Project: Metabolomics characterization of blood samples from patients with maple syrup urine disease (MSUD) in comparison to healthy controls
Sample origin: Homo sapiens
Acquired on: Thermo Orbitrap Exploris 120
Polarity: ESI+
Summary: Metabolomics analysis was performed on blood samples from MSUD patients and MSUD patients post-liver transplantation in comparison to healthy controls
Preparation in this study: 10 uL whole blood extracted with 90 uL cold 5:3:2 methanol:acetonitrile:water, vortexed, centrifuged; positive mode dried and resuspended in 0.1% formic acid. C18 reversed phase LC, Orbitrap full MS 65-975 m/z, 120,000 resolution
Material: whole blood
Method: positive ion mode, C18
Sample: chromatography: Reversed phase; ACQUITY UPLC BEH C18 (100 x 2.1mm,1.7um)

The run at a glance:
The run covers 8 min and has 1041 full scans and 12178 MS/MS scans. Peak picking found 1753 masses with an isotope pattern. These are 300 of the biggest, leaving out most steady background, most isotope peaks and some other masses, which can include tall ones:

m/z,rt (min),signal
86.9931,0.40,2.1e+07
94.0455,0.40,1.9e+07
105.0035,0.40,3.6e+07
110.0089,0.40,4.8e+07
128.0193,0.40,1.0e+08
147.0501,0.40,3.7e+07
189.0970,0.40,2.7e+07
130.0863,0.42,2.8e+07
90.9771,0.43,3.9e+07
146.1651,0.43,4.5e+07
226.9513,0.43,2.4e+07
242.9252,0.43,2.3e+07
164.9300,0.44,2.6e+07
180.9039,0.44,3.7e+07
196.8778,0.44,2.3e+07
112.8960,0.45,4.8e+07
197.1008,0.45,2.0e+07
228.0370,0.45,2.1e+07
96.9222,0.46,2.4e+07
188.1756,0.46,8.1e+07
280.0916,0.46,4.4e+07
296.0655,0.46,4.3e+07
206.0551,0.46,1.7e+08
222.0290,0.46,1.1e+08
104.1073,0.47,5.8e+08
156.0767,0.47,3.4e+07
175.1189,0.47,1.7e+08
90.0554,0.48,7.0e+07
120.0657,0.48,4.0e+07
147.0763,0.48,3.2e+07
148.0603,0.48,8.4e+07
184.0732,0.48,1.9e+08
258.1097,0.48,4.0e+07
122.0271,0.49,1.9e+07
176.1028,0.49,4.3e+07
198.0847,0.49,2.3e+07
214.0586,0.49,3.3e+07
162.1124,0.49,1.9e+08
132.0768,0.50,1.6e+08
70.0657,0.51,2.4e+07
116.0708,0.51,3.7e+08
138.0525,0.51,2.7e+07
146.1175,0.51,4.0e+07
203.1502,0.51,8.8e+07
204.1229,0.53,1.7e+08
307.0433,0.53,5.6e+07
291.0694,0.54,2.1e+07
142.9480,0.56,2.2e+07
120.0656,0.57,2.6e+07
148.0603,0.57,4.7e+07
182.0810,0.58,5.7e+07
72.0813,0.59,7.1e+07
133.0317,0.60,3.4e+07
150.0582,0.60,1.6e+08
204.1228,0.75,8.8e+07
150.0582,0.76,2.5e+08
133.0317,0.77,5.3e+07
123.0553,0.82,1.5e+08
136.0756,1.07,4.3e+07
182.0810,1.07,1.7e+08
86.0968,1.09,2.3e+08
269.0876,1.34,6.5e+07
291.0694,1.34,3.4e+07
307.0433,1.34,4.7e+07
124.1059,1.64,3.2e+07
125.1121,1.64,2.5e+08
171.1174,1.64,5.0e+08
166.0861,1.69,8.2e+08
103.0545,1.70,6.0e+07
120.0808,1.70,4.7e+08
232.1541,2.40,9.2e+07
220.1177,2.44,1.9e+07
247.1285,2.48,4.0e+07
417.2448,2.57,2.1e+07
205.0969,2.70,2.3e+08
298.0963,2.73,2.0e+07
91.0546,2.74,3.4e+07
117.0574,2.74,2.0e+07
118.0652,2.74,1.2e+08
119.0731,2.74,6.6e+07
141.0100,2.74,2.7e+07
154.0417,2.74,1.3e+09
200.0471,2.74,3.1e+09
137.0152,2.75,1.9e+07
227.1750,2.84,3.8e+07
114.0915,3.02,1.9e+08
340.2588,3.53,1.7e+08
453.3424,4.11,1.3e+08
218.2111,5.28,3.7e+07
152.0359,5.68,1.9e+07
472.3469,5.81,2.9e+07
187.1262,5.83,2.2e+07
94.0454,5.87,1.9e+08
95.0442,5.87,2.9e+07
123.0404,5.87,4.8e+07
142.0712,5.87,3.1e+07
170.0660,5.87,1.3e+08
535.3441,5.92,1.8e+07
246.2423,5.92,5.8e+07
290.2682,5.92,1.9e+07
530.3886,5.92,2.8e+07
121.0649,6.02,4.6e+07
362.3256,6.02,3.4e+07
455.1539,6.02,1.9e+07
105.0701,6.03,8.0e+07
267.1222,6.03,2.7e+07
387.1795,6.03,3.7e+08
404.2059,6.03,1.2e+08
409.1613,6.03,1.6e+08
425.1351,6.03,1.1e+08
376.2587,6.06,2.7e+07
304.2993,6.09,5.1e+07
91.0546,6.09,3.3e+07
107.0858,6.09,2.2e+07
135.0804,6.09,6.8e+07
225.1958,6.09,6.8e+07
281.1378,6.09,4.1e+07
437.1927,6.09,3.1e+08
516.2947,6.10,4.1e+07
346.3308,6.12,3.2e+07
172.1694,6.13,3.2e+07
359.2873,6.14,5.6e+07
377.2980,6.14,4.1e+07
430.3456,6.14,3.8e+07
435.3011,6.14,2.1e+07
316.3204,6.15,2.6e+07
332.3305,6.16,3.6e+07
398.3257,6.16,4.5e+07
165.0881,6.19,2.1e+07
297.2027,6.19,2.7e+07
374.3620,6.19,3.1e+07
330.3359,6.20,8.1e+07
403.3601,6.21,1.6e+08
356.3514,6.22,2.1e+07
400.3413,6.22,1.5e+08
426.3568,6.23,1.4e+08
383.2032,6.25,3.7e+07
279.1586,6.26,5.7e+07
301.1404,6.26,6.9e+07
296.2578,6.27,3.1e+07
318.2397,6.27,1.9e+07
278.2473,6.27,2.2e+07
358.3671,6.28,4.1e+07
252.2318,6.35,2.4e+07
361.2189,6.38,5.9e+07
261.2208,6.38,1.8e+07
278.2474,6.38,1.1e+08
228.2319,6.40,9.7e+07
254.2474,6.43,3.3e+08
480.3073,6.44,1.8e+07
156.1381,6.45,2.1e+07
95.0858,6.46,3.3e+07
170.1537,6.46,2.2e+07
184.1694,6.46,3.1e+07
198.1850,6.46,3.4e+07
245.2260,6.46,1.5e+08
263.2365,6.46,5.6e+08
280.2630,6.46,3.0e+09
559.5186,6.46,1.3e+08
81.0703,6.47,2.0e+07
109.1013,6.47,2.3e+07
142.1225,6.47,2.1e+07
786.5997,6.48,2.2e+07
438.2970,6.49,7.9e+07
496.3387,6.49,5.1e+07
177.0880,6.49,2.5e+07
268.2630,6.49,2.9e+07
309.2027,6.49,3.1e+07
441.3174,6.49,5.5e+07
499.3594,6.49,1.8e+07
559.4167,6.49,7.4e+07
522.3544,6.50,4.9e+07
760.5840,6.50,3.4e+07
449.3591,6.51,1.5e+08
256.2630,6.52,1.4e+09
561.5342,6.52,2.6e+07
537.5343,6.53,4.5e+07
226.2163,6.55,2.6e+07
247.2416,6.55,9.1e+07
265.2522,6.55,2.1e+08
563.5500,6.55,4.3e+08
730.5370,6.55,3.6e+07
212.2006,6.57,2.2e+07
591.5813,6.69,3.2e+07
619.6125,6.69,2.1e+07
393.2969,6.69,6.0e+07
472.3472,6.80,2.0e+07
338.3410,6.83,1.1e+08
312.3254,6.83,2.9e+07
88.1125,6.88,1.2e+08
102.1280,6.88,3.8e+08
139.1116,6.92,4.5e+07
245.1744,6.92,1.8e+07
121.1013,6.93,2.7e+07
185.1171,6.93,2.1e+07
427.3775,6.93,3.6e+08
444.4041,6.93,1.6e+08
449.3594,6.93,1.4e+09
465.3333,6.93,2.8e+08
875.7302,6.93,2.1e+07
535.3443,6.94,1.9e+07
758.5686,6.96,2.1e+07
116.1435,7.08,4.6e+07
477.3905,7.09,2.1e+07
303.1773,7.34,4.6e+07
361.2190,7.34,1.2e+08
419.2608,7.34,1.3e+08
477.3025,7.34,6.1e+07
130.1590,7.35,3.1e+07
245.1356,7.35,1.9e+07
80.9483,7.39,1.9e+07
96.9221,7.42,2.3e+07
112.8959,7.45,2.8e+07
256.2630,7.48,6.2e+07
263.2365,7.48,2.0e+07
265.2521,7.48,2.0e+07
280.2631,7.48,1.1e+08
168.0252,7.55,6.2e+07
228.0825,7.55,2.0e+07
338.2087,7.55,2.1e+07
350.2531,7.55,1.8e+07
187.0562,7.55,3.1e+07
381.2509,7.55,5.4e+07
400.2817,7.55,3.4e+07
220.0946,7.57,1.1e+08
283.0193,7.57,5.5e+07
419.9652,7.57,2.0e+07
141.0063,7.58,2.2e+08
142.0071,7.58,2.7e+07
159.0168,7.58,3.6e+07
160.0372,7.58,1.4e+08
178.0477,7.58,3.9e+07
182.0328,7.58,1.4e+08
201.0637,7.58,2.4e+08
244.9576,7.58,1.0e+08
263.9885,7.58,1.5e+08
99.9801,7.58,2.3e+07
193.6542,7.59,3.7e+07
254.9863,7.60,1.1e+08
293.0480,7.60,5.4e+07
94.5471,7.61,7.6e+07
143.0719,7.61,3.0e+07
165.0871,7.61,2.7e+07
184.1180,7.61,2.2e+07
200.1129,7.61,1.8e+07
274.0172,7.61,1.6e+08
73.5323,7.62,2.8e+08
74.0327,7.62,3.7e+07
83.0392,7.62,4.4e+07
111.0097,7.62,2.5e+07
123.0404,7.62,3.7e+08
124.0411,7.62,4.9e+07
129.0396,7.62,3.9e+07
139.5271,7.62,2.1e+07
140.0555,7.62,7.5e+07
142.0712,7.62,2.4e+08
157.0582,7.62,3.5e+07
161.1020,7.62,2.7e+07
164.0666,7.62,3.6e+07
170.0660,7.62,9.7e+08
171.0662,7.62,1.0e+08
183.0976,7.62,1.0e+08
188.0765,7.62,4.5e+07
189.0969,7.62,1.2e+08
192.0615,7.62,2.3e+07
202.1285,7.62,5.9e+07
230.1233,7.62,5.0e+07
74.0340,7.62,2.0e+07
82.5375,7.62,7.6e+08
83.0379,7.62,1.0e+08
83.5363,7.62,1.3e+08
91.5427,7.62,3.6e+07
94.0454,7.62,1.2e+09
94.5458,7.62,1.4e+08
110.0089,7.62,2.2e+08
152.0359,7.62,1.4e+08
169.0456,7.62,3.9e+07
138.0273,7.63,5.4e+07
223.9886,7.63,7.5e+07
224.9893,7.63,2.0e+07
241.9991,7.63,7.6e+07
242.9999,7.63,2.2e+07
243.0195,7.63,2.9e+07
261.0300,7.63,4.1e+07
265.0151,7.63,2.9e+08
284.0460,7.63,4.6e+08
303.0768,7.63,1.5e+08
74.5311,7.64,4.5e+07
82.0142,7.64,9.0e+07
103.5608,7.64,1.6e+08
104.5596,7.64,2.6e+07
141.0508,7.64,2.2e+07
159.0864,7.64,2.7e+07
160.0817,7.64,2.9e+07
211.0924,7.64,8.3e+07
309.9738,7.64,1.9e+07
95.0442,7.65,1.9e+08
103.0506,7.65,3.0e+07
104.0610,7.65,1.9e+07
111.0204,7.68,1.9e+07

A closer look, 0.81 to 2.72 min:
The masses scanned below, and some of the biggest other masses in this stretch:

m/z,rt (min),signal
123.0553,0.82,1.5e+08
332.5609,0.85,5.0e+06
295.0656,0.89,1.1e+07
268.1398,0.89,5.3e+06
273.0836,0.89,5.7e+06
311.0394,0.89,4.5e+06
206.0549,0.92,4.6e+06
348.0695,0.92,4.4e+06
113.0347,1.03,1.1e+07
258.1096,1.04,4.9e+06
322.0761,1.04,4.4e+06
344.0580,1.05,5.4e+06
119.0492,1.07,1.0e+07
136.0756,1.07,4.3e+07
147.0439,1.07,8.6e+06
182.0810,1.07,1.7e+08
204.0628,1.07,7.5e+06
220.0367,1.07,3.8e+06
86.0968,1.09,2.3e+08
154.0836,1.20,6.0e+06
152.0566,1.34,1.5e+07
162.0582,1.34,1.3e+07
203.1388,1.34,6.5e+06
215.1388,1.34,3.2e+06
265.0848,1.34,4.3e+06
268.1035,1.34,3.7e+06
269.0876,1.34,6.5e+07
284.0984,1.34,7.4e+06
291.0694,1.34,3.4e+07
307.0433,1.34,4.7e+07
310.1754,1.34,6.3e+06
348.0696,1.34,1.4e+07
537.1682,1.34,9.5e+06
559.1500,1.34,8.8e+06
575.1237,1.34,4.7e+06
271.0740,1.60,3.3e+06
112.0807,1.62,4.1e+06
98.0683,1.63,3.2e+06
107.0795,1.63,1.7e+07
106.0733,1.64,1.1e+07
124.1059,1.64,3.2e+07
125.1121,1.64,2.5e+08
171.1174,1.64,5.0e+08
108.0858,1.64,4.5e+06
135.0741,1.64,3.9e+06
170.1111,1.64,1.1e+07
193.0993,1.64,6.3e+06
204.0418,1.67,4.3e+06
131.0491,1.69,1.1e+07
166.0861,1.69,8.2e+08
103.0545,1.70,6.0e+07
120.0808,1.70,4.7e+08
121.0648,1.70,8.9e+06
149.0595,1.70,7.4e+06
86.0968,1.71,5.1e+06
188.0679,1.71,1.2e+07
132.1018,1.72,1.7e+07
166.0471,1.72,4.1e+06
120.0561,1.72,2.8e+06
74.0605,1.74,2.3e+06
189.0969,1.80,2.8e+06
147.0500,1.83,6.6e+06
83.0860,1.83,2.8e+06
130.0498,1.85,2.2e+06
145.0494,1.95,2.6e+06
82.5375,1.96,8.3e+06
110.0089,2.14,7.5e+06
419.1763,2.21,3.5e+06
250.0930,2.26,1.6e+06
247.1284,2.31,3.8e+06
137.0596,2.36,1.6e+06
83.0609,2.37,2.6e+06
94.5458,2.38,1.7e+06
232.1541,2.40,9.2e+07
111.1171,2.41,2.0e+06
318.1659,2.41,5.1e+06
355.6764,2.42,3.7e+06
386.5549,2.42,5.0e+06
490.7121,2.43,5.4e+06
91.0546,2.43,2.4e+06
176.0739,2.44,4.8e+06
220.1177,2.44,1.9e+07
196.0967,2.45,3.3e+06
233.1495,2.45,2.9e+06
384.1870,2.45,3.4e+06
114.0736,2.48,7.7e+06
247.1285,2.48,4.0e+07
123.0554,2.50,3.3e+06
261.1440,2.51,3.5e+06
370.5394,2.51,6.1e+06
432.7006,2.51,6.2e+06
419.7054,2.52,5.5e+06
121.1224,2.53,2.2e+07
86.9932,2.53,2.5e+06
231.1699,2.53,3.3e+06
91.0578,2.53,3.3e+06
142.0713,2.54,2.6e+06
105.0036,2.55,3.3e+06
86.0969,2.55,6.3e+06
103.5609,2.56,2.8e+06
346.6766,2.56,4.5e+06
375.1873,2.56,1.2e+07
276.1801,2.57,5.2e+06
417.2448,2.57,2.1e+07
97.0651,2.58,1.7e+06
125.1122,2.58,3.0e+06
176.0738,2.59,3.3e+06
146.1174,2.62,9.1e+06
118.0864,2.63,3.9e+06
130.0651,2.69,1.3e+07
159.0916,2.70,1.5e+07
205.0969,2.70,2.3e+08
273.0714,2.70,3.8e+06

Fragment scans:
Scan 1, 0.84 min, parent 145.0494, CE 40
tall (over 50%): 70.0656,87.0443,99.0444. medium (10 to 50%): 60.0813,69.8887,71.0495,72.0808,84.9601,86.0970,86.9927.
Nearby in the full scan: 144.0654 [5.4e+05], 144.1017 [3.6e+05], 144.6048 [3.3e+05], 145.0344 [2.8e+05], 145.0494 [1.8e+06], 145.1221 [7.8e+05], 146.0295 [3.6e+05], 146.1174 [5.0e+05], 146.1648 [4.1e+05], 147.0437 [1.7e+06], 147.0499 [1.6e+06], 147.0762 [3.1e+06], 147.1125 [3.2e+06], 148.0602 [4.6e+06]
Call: Mass differences fit CH2O2 to 99.0444, C2H2O3 to 71.0495. Fragments with one fitting formula: 99.0444 C5H7O2+, 87.0443 C4H7O2+, 71.0495 C4H7O+.

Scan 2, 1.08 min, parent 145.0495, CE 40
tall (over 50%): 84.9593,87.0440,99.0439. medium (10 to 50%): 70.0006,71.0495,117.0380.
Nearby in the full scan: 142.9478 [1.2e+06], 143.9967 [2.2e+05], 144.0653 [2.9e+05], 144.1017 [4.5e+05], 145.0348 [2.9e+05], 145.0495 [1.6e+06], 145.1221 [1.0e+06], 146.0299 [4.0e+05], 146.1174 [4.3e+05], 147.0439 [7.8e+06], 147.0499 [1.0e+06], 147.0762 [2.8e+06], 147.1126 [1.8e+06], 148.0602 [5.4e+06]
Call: Composition C6H9O4+; not identified further. (p = 1.00).
Peak assignments: 71.0495 = C4H7O+ (C2H2O3 lost) | 87.0440 = C4H7O2+ (C2H2O2 lost) | 99.0439 = C5H7O2+ (CH2O2 lost)

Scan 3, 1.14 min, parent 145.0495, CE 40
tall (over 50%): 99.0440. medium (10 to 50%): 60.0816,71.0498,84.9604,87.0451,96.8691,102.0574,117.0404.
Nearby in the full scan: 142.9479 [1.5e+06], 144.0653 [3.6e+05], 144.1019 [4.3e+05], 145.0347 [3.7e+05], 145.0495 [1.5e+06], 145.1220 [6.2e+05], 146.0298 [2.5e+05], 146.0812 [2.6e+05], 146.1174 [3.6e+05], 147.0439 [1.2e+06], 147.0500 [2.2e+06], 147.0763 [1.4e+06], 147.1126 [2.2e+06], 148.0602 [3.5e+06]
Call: Composition C6H9O4+; not identified further. (p = 1.00).
Peak assignments: 71.0498 = C4H7O+ (C2H2O3 lost) | 87.0451 = C4H7O2+ (C2H2O2 lost) | 99.0440 = C5H7O2+ (CH2O2 lost)

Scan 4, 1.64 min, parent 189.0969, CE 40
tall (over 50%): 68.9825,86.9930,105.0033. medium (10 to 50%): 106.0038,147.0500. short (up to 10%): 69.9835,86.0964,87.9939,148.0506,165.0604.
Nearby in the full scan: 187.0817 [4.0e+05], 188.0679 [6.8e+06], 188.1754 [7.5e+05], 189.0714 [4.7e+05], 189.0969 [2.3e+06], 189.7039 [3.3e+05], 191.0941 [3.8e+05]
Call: Mass differences fit C3H6 to 147.0500.

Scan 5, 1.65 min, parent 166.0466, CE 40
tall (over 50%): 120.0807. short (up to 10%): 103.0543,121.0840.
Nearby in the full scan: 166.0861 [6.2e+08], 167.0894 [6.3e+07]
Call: Fragments with one fitting formula: 103.0543 C8H7+. The spectrum may be mixed.

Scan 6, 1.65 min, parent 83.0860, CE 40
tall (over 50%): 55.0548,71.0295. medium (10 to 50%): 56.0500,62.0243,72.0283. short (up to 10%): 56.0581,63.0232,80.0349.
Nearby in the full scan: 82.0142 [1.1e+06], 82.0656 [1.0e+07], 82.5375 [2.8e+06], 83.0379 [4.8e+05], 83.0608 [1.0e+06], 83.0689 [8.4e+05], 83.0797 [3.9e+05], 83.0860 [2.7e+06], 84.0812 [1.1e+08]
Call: Mass differences fit C2H4 to 55.0548. Fragments with one fitting formula: 55.0548 C4H7+. The spectrum may be mixed.

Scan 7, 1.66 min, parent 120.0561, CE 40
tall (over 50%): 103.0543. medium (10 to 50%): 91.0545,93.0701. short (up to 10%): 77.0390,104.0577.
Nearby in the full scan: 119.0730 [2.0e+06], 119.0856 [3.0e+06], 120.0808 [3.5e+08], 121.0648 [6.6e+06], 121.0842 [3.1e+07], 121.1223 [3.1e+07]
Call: Fragments with one fitting formula: 103.0543 C8H7+, 91.0545 C7H7+, 77.0390 C6H5+. The spectrum may be mixed.

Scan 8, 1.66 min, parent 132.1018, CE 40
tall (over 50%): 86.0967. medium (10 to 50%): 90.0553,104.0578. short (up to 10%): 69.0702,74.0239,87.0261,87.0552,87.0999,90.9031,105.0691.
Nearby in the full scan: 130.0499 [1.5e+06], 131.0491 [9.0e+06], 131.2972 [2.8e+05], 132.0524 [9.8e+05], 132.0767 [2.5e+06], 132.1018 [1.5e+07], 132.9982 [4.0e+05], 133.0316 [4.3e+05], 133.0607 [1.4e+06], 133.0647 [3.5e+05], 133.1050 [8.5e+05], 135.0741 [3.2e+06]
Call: Tentatively Leucine, CC(C)CC(N)C(=O)O or a related isomer (C6H13NO2, [M+H]+). (p = 0.63). Class: Carboxylic acids and derivatives.
Peak assignments: 69.0702 = C5H9+ (CH5NO2 lost) | 74.0239 = C2H4NO2+ (C4H10 lost) | 86.0967 = C5H12N+ (CH2O2 lost) | 90.0553 = C3H8NO2+ (C3H6 lost)

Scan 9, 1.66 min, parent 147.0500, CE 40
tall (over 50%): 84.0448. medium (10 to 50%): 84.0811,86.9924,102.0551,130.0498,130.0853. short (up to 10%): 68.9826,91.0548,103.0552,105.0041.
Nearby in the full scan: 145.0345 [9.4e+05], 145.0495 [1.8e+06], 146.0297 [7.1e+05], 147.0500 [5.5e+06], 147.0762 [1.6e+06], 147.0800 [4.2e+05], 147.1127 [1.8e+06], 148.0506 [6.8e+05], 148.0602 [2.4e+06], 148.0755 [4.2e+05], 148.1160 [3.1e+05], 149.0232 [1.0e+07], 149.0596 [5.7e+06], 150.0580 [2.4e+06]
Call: No annotation.

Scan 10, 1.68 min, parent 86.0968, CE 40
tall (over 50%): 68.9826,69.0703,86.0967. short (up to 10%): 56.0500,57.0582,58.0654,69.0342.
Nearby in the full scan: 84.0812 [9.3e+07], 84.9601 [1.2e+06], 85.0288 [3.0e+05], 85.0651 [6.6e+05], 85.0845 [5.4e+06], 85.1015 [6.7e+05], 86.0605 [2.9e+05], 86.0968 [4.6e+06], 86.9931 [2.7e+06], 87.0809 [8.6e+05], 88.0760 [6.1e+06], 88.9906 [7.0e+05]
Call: Composition C5H12N+; not identified further.

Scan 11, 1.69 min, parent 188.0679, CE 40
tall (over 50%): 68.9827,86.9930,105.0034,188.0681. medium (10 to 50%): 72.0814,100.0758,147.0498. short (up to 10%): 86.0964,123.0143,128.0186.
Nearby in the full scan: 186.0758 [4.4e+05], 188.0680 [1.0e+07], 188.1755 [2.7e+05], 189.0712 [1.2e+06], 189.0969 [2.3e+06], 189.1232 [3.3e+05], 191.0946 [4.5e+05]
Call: Composition C9H11NNaO2+; not identified further. This ion alone may not settle the call. Much of the strong signal is not assigned to this ion.

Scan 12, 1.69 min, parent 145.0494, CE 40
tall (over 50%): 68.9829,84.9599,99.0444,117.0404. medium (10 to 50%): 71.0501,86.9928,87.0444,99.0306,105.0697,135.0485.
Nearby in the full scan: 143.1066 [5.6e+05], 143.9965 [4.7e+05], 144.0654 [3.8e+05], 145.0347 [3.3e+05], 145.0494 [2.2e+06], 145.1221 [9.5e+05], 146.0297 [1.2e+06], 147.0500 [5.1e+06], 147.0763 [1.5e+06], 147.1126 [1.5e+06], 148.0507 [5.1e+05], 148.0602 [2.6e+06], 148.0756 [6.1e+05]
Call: Composition C6H9O4+; not identified further. Much of the strong signal is not assigned to this ion.

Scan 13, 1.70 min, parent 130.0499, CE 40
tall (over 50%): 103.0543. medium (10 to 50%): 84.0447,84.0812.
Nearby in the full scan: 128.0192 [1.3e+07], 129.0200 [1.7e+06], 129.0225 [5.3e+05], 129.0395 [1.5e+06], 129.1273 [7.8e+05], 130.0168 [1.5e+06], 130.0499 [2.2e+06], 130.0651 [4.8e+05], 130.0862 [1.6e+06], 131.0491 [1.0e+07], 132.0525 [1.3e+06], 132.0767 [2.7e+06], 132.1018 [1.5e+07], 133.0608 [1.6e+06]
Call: Tentatively Pyroglutamic acid, O=C1CCC(C(=O)O)N1 (C5H7NO3, [M+H]+). Much of the strong signal is not assigned to this ion. The spectrum may be mixed.

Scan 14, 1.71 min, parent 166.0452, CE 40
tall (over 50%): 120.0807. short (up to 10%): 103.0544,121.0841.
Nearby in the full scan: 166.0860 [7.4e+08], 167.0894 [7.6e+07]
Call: Fragments with one fitting formula: 103.0544 C8H7+. The spectrum may be mixed.

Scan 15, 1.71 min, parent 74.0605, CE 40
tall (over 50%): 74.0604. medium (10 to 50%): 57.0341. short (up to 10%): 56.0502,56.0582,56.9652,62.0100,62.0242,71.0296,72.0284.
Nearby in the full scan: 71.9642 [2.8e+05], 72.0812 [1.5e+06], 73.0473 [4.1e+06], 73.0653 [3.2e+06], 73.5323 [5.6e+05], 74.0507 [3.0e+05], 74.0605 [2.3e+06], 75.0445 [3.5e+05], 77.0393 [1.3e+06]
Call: C3H8NO+; most likely C3H7NO as [M+H]+. No structure assigned.

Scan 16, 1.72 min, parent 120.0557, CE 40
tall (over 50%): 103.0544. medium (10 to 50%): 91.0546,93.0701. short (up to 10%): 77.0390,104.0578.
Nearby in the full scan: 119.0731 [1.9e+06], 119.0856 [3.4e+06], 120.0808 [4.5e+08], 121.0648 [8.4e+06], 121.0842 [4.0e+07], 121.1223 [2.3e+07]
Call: Composition C6H6N3+; not identified further. The spectrum may be mixed.

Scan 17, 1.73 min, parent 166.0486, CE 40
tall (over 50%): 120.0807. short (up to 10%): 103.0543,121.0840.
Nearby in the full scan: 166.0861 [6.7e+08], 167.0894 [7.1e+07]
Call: Fragments with one fitting formula: 103.0543 C8H7+. The spectrum may be mixed.

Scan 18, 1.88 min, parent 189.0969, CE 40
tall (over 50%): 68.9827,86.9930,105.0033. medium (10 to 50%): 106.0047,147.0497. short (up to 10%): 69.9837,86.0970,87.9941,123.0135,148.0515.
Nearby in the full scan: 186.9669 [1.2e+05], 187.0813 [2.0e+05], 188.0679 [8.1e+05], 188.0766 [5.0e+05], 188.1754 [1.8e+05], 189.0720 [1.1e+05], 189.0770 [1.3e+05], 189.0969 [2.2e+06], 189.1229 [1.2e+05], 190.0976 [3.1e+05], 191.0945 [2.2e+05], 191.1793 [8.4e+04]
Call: Mass differences fit C3H6 to 147.0497.

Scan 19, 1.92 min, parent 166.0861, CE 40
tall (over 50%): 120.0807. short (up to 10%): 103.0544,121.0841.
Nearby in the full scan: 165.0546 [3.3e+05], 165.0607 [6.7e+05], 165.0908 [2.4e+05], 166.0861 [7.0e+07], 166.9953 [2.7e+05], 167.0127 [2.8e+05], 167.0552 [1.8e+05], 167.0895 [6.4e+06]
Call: This mass peaks at the same time as that of scan 11, and together they fit one molecule, C9H11NO2, as [M+Na]+ there and [M+H]+ here. Level 2: Phenylalanine | C9H11NO2 | [M+H]+ | NC(Cc1ccccc1)C(=O)O.
Peak assignments: 103.0544 = C8H7+ (CH5NO2 lost) | 120.0807 = C8H10N+ (CH2O2 lost)

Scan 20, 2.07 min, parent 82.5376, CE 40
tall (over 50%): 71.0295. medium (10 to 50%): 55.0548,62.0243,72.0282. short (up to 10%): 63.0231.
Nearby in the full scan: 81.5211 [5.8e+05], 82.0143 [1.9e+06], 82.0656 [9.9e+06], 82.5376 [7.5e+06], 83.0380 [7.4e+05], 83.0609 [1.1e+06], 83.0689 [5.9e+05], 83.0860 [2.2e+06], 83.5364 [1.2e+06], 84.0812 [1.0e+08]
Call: No annotation. The spectrum may be mixed.

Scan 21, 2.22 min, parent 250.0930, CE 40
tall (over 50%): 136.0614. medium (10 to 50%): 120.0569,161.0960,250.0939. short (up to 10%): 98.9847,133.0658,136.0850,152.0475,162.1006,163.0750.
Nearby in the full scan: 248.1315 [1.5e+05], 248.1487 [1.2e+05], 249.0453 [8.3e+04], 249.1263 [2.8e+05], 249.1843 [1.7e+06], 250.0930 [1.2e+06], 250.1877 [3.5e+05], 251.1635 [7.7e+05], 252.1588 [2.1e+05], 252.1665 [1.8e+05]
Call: Unknown.

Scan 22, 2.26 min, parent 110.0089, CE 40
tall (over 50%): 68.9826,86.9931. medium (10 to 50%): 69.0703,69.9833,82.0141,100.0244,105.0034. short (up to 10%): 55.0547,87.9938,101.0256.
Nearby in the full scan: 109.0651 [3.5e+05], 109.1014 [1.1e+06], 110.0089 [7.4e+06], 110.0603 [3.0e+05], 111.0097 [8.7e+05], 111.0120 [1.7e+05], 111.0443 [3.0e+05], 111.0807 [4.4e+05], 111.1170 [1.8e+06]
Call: Likely magnesium adduct ion: MgC3H4NO2+. (p = 0.88)

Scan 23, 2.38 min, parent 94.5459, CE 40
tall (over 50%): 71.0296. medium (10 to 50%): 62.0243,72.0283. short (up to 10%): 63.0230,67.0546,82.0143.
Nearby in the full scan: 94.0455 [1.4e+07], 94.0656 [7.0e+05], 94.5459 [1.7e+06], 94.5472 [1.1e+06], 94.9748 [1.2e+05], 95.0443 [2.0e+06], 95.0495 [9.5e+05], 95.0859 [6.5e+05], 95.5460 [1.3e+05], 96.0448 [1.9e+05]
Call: No confident match or formula. The spectrum may be mixed.

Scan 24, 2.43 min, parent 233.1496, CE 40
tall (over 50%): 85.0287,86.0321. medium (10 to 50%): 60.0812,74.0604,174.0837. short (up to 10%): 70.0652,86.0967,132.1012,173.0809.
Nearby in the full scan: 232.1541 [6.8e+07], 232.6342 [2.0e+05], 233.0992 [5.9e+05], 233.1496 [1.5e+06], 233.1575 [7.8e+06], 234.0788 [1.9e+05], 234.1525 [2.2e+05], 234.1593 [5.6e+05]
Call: Fragments with one fitting formula: 86.0967 C5H12N+, 85.0287 C4H5O2+, 74.0604 C3H8NO+, 60.0812 C3H10N+. The spectrum may be mixed.

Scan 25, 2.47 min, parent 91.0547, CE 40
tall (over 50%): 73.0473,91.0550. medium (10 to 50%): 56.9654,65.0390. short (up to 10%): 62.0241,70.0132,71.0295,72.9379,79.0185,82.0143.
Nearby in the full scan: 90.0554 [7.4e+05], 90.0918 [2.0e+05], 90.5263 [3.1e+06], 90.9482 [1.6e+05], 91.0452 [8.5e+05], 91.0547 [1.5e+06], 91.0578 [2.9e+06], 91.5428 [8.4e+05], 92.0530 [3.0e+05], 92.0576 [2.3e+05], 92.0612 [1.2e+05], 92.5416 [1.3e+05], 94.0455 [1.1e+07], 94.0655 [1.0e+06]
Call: Reads as siloxane background ion. (p = 0.95) The spectrum may be mixed.

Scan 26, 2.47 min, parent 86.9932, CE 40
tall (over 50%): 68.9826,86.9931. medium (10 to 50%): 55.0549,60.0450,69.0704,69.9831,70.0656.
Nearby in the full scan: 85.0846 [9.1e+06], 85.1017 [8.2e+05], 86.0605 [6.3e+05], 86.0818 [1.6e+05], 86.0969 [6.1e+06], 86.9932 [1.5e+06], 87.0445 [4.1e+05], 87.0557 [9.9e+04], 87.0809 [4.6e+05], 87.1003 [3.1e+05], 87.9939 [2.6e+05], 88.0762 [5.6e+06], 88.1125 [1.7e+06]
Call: Mass differences fit H2O to 68.9826.

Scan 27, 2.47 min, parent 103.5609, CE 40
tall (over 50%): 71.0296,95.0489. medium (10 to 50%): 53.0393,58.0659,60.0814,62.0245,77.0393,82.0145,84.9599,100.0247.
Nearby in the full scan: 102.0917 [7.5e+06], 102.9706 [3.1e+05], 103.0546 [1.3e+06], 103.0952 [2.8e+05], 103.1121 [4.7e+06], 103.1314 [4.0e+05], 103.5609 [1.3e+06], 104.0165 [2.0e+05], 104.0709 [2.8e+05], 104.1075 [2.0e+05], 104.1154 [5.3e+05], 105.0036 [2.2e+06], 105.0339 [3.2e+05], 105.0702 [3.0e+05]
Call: Unassigned. The spectrum may be mixed.

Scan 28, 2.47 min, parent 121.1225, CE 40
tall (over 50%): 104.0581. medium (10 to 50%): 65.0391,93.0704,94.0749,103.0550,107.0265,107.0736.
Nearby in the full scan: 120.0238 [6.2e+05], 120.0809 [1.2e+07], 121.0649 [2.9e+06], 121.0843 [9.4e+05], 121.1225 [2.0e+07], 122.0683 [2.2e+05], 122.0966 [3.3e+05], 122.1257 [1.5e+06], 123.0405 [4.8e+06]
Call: No confident match or formula.

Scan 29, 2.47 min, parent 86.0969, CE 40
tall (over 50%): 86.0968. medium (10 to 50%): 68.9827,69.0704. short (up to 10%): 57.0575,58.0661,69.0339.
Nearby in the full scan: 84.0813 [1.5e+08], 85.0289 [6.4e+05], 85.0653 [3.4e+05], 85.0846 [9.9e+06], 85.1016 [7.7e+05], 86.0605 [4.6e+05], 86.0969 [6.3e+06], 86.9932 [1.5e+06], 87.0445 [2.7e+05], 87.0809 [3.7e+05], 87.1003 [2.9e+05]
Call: C5H12N+; most likely C5H11N as [M+H]+. No structure assigned. (p = 0.79).
Peak assignments: 58.0661 = C3H8N+ (C2H4 lost) | 69.0704 = C5H9+ (NH3 lost) | 86.0968 = C5H12N+ precursor
Ranked candidates for C5H11N [M+H]+: Piperidine, C1CCNCC1 (45%) | Cyclopentylamine, NC1CCCC1 (12%) | pent-1-en-2-amine, C=C(N)CCC (6%) | pentan-2-imine, CCCC(C)=N (5%) | 2-methylbutan-1-imine, CCC(C)C=N (4%) | something else (28%)

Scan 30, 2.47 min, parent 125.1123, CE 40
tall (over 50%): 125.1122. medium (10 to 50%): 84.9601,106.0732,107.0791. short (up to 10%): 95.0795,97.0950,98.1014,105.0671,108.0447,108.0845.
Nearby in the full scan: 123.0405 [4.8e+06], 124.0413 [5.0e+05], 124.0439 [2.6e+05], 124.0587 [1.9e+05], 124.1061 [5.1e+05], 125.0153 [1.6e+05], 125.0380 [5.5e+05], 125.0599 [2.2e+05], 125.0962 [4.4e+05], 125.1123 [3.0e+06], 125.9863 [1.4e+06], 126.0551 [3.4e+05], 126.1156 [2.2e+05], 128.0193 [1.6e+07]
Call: Mass differences fit HCN to 98.1014.

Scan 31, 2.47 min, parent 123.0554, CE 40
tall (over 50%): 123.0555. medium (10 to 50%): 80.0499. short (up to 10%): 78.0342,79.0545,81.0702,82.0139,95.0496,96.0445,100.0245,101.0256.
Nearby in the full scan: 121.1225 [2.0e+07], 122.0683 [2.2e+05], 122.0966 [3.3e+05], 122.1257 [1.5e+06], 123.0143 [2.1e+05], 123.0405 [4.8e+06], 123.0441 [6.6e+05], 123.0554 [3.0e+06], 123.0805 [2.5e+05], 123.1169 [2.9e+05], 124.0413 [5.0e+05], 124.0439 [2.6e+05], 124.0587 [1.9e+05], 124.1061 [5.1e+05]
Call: [M+H]+ of C6H6N2O, probably Nicotinamide, NC(=O)c1cccnc1. (p = 0.70) The spectrum may be mixed.
Peak assignments: 78.0342 = C5H4N+ (CH3NO lost) | 80.0499 = C5H6N+ (HNCO lost) | 96.0445 = C5H6NO+ (HCN lost) | 123.0555 = C6H7N2O+ precursor
Ranked candidates for C6H6N2O [M+H]+: Nicotinamide, NC(=O)c1cccnc1 (70%) | something else (30%)

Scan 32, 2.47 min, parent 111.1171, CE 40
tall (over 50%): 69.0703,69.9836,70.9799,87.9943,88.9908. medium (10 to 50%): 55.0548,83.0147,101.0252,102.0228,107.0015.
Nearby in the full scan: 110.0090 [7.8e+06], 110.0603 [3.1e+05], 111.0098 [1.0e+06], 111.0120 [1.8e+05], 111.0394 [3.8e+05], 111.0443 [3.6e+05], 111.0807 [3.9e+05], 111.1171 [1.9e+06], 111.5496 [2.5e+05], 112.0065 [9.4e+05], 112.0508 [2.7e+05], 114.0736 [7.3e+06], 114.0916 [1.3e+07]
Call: Composition C8H15+; not identified further. May be an in-source fragment. Much of the strong signal is not assigned to this ion. The spectrum may be mixed.

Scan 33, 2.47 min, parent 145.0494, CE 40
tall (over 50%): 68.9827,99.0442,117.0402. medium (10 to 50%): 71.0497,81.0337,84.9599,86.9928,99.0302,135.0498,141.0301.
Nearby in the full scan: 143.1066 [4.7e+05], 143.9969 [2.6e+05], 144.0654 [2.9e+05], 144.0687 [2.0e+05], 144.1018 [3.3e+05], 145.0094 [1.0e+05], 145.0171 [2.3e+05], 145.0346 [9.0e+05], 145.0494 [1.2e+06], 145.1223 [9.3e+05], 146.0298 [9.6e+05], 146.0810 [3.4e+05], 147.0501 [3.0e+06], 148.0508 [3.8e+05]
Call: Composition C6H9O4+; not identified further. Much of the strong signal is not assigned to this ion. The spectrum may be mixed.

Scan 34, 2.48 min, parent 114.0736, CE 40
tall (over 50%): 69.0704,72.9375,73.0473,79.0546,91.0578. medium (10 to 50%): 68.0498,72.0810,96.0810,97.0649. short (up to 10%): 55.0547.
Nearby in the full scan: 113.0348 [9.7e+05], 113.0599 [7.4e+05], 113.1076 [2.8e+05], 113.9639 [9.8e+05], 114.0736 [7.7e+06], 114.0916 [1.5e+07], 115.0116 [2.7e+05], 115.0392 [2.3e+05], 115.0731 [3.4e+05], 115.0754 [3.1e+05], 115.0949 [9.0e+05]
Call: Unknown. The spectrum may be mixed.

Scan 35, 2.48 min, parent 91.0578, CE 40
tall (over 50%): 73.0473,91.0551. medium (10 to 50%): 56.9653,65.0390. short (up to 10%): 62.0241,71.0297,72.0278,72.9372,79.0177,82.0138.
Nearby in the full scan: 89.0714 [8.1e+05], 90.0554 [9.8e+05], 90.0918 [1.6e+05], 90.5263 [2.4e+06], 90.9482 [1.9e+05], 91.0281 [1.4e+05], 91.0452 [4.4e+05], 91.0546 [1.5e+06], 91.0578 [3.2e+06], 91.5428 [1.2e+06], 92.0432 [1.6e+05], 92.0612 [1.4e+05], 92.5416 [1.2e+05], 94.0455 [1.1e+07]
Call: Reads as siloxane background ion. A better scan would help confirm this. (p = 0.93) The spectrum may be mixed.

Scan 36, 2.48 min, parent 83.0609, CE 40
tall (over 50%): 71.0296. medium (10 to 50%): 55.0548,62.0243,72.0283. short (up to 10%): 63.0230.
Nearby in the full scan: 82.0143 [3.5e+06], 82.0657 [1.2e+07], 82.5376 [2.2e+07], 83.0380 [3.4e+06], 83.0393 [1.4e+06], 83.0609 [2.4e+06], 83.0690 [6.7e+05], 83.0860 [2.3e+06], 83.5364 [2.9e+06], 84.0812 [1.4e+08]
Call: Fragments with one fitting formula: 55.0548 C4H7+. The spectrum may be mixed.

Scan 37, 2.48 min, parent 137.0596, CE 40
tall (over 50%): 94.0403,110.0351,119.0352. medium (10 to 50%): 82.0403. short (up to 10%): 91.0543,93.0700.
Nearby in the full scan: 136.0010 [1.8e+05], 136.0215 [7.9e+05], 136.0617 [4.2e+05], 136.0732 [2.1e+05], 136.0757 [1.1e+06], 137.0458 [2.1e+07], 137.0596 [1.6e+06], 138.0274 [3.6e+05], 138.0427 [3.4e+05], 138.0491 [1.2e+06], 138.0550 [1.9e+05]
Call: Ion formula probably C8H9O2+. A better scan would help confirm this. The spectrum may be mixed.

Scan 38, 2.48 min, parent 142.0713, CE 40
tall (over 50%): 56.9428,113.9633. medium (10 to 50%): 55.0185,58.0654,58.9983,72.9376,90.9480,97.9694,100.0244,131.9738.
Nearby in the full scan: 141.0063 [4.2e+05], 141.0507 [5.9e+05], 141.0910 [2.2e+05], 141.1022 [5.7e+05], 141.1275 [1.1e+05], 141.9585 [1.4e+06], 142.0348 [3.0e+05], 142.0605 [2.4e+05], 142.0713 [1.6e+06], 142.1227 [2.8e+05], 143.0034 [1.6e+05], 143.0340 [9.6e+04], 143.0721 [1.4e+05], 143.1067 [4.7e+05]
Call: Reads as inorganic or metal-containing ion. (p = 0.80) The spectrum may be mixed.

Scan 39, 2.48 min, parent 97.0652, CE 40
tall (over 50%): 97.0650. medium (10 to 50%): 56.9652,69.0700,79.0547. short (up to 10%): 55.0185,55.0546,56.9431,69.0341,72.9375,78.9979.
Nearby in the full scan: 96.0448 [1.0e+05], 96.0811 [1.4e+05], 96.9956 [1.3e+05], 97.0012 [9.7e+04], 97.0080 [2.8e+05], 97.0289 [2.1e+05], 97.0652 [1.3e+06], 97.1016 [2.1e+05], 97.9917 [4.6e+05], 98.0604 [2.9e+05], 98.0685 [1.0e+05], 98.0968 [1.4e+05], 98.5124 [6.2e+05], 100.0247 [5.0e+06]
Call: Ion formula probably C6H9O+.

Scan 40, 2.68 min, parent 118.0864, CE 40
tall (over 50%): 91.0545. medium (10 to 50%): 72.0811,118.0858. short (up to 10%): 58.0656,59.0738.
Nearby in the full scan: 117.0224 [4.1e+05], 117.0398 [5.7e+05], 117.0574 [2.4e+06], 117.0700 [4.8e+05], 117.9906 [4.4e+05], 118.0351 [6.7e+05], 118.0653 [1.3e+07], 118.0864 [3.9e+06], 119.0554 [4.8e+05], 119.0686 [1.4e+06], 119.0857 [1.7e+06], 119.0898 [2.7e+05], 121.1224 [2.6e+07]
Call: Composition C5H12NO2+; not identified further. The spectrum may be mixed.

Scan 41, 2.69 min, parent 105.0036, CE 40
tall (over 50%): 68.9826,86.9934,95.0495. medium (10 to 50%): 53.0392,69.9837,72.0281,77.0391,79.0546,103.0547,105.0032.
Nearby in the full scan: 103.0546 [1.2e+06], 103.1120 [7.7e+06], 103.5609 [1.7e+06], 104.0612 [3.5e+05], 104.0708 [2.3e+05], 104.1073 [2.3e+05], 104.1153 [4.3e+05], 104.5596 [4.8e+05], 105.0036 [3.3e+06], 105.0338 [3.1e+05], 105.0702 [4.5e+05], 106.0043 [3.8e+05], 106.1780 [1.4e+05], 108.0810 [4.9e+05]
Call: Mass differences fit H2O to 86.9934, 2 H2O to 68.9826.

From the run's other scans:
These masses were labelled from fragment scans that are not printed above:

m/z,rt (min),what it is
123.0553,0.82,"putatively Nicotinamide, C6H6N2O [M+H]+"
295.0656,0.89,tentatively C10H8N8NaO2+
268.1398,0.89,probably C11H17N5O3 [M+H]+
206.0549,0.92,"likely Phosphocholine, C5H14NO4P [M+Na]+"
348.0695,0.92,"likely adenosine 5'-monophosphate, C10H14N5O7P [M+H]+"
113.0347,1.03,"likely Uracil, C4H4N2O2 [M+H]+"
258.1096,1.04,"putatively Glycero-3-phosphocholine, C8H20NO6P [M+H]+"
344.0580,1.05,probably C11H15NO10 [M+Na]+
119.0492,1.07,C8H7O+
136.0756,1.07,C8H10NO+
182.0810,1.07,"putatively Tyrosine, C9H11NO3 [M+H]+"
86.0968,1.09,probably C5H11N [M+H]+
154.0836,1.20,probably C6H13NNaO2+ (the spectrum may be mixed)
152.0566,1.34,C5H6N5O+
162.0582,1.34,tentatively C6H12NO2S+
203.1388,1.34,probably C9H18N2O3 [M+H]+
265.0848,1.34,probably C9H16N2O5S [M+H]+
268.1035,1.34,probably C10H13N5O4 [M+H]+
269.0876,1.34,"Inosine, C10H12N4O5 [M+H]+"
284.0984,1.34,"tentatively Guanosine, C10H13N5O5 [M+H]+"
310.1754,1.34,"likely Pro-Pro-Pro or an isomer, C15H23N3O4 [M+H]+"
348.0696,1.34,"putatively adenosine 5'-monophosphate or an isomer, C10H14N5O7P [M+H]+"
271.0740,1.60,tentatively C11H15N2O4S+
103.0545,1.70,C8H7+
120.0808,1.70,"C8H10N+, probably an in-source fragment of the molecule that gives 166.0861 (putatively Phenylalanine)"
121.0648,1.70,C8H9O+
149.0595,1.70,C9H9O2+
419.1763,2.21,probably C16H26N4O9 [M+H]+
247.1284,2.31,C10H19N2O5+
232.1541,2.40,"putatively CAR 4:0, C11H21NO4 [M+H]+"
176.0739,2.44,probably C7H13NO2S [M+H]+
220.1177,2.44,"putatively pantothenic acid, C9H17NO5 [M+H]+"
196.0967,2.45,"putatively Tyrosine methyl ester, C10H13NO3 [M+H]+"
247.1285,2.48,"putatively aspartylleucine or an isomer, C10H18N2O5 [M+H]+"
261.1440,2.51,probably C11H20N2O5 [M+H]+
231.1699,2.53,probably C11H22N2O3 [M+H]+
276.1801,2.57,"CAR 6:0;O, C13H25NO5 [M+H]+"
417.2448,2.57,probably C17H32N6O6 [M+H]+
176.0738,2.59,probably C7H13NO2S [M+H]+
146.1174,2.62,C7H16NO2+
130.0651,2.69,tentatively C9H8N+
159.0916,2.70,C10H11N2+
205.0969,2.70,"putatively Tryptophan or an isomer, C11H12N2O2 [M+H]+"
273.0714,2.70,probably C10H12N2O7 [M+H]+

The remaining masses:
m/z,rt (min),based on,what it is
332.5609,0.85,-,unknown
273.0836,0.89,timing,probably [M+H]+ of the molecule that gives 295.0656 (tentatively C10H8N8O2)
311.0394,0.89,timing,probably [M+K]+ of the molecule that gives 295.0656 (tentatively C10H8N8O2)
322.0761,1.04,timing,probably [M+H]+ of the molecule that gives 344.0580 (C11H15NO10)
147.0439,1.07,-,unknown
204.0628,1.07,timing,probably [M+Na]+ of the molecule that gives 182.0810 (putatively Tyrosine)
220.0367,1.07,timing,probably [M+K]+ of the molecule that gives 182.0810 (putatively Tyrosine)
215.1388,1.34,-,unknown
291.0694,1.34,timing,probably [M+Na]+ of the molecule that gives 269.0876 (Inosine)
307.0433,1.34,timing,probably [M+K]+ of the molecule that gives 269.0876 (Inosine)
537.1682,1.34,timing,probably [2M+H]+ of the molecule that gives 269.0876 (Inosine)
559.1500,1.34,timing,probably [2M+Na]+ of the molecule that gives 269.0876 (Inosine)
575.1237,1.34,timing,probably [2M+K]+ of the molecule that gives 269.0876 (Inosine)
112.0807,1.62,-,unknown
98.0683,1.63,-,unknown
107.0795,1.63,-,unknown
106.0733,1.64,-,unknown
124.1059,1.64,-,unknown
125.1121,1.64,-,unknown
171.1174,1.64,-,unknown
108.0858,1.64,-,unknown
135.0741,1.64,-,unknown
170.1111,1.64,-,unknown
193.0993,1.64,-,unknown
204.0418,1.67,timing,probably [M+K]+ of the molecule that gives 166.0861 (putatively Phenylalanine)
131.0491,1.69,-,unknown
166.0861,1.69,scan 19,"putatively Phenylalanine, C9H11NO2 [M+H]+"
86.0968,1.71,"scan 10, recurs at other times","probably C5H12N+ (perhaps background, or a peak's tail)"
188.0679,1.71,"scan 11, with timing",probably [M+Na]+ of the molecule that gives 166.0861 (putatively Phenylalanine)
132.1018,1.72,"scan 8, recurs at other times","tentatively Leucine or an isomer, C6H13NO2 [M+H]+ (perhaps background, or a peak's tail)"
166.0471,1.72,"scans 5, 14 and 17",unknown
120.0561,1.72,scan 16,probably C6H6N3+ (the spectrum may be mixed)
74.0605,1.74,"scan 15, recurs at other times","probably C3H7NO [M+H]+ (perhaps background, or a peak's tail)"
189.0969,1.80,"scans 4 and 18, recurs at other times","unknown (perhaps background, or a peak's tail)"
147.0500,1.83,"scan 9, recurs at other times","unknown (perhaps background, or a peak's tail)"
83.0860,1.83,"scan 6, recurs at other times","unknown (perhaps background, or a peak's tail)"
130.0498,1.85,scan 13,"tentatively Pyroglutamic acid, C5H7NO3 [M+H]+ (the spectrum may be mixed)"
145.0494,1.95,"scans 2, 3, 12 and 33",C6H9O4+
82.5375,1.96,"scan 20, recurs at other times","unknown (perhaps background, or a peak's tail)"
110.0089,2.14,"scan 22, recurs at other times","probably a magnesium adduct ion (perhaps background, or a peak's tail)"
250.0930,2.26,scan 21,unknown
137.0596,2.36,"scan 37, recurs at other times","tentatively C8H9O2+ (the spectrum may be mixed) (perhaps background, or a peak's tail)"
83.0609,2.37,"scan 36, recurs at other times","unknown (perhaps background, or a peak's tail)"
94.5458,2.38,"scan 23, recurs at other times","unknown (perhaps background, or a peak's tail)"
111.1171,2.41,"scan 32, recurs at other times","probably C8H15+ (the spectrum may be mixed) (perhaps background, or a peak's tail)"
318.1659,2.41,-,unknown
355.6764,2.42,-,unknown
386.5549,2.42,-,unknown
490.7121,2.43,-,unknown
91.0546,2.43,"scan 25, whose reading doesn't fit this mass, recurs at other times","unknown (perhaps background, or a peak's tail)"
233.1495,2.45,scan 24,unknown
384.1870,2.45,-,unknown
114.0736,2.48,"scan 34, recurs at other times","unknown (perhaps background, or a peak's tail)"
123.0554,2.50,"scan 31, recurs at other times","likely Nicotinamide, C6H6N2O [M+H]+ (the spectrum may be mixed) (perhaps background, or a peak's tail)"
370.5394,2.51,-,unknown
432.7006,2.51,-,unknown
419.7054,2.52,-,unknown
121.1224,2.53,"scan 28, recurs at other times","unknown (perhaps background, or a peak's tail)"
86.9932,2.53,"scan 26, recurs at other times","unknown (perhaps background, or a peak's tail)"
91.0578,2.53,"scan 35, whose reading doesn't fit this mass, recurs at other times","unknown (perhaps background, or a peak's tail)"
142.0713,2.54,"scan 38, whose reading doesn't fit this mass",unknown
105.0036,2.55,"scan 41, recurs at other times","unknown (perhaps background, or a peak's tail)"
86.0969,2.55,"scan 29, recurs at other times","probably C5H11N [M+H]+ (perhaps background, or a peak's tail)"
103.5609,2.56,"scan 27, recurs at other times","unknown (perhaps background, or a peak's tail)"
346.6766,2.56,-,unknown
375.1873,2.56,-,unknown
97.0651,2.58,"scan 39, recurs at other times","tentatively C6H9O+ (perhaps background, or a peak's tail)"
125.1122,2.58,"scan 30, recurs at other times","unknown (perhaps background, or a peak's tail)"
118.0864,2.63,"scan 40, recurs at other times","probably C5H12NO2+ (the spectrum may be mixed) (perhaps background, or a peak's tail)"

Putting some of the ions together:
- At 0.89 min, 3 masses probably come from one molecule, C10H8N8O2: 295.0656 [M+Na]+, 273.0836 [M+H]+ and 311.0394 [M+K]+.
- At 1.05 min, 2 masses probably come from one molecule, C11H15NO10: 344.0580 [M+Na]+ and 322.0761 [M+H]+.
- At 1.07 min, 3 masses probably come from one molecule, putatively Tyrosine (C9H11NO3): 182.0810 [M+H]+, 204.0628 [M+Na]+ and 220.0367 [M+K]+.
- At 1.34 min, 6 masses probably come from one molecule, Inosine (C10H12N4O5): 269.0876 [M+H]+, 291.0694 [M+Na]+, 307.0433 [M+K]+, 537.1682 [2M+H]+, 559.1500 [2M+Na]+ and 575.1237 [2M+K]+.
- At 1.69 min, 4 masses probably come from one molecule, putatively Phenylalanine (C9H11NO2): 166.0861 [M+H]+, 188.0679 [M+Na]+, 204.0418 [M+K]+ and 120.0808 fragment.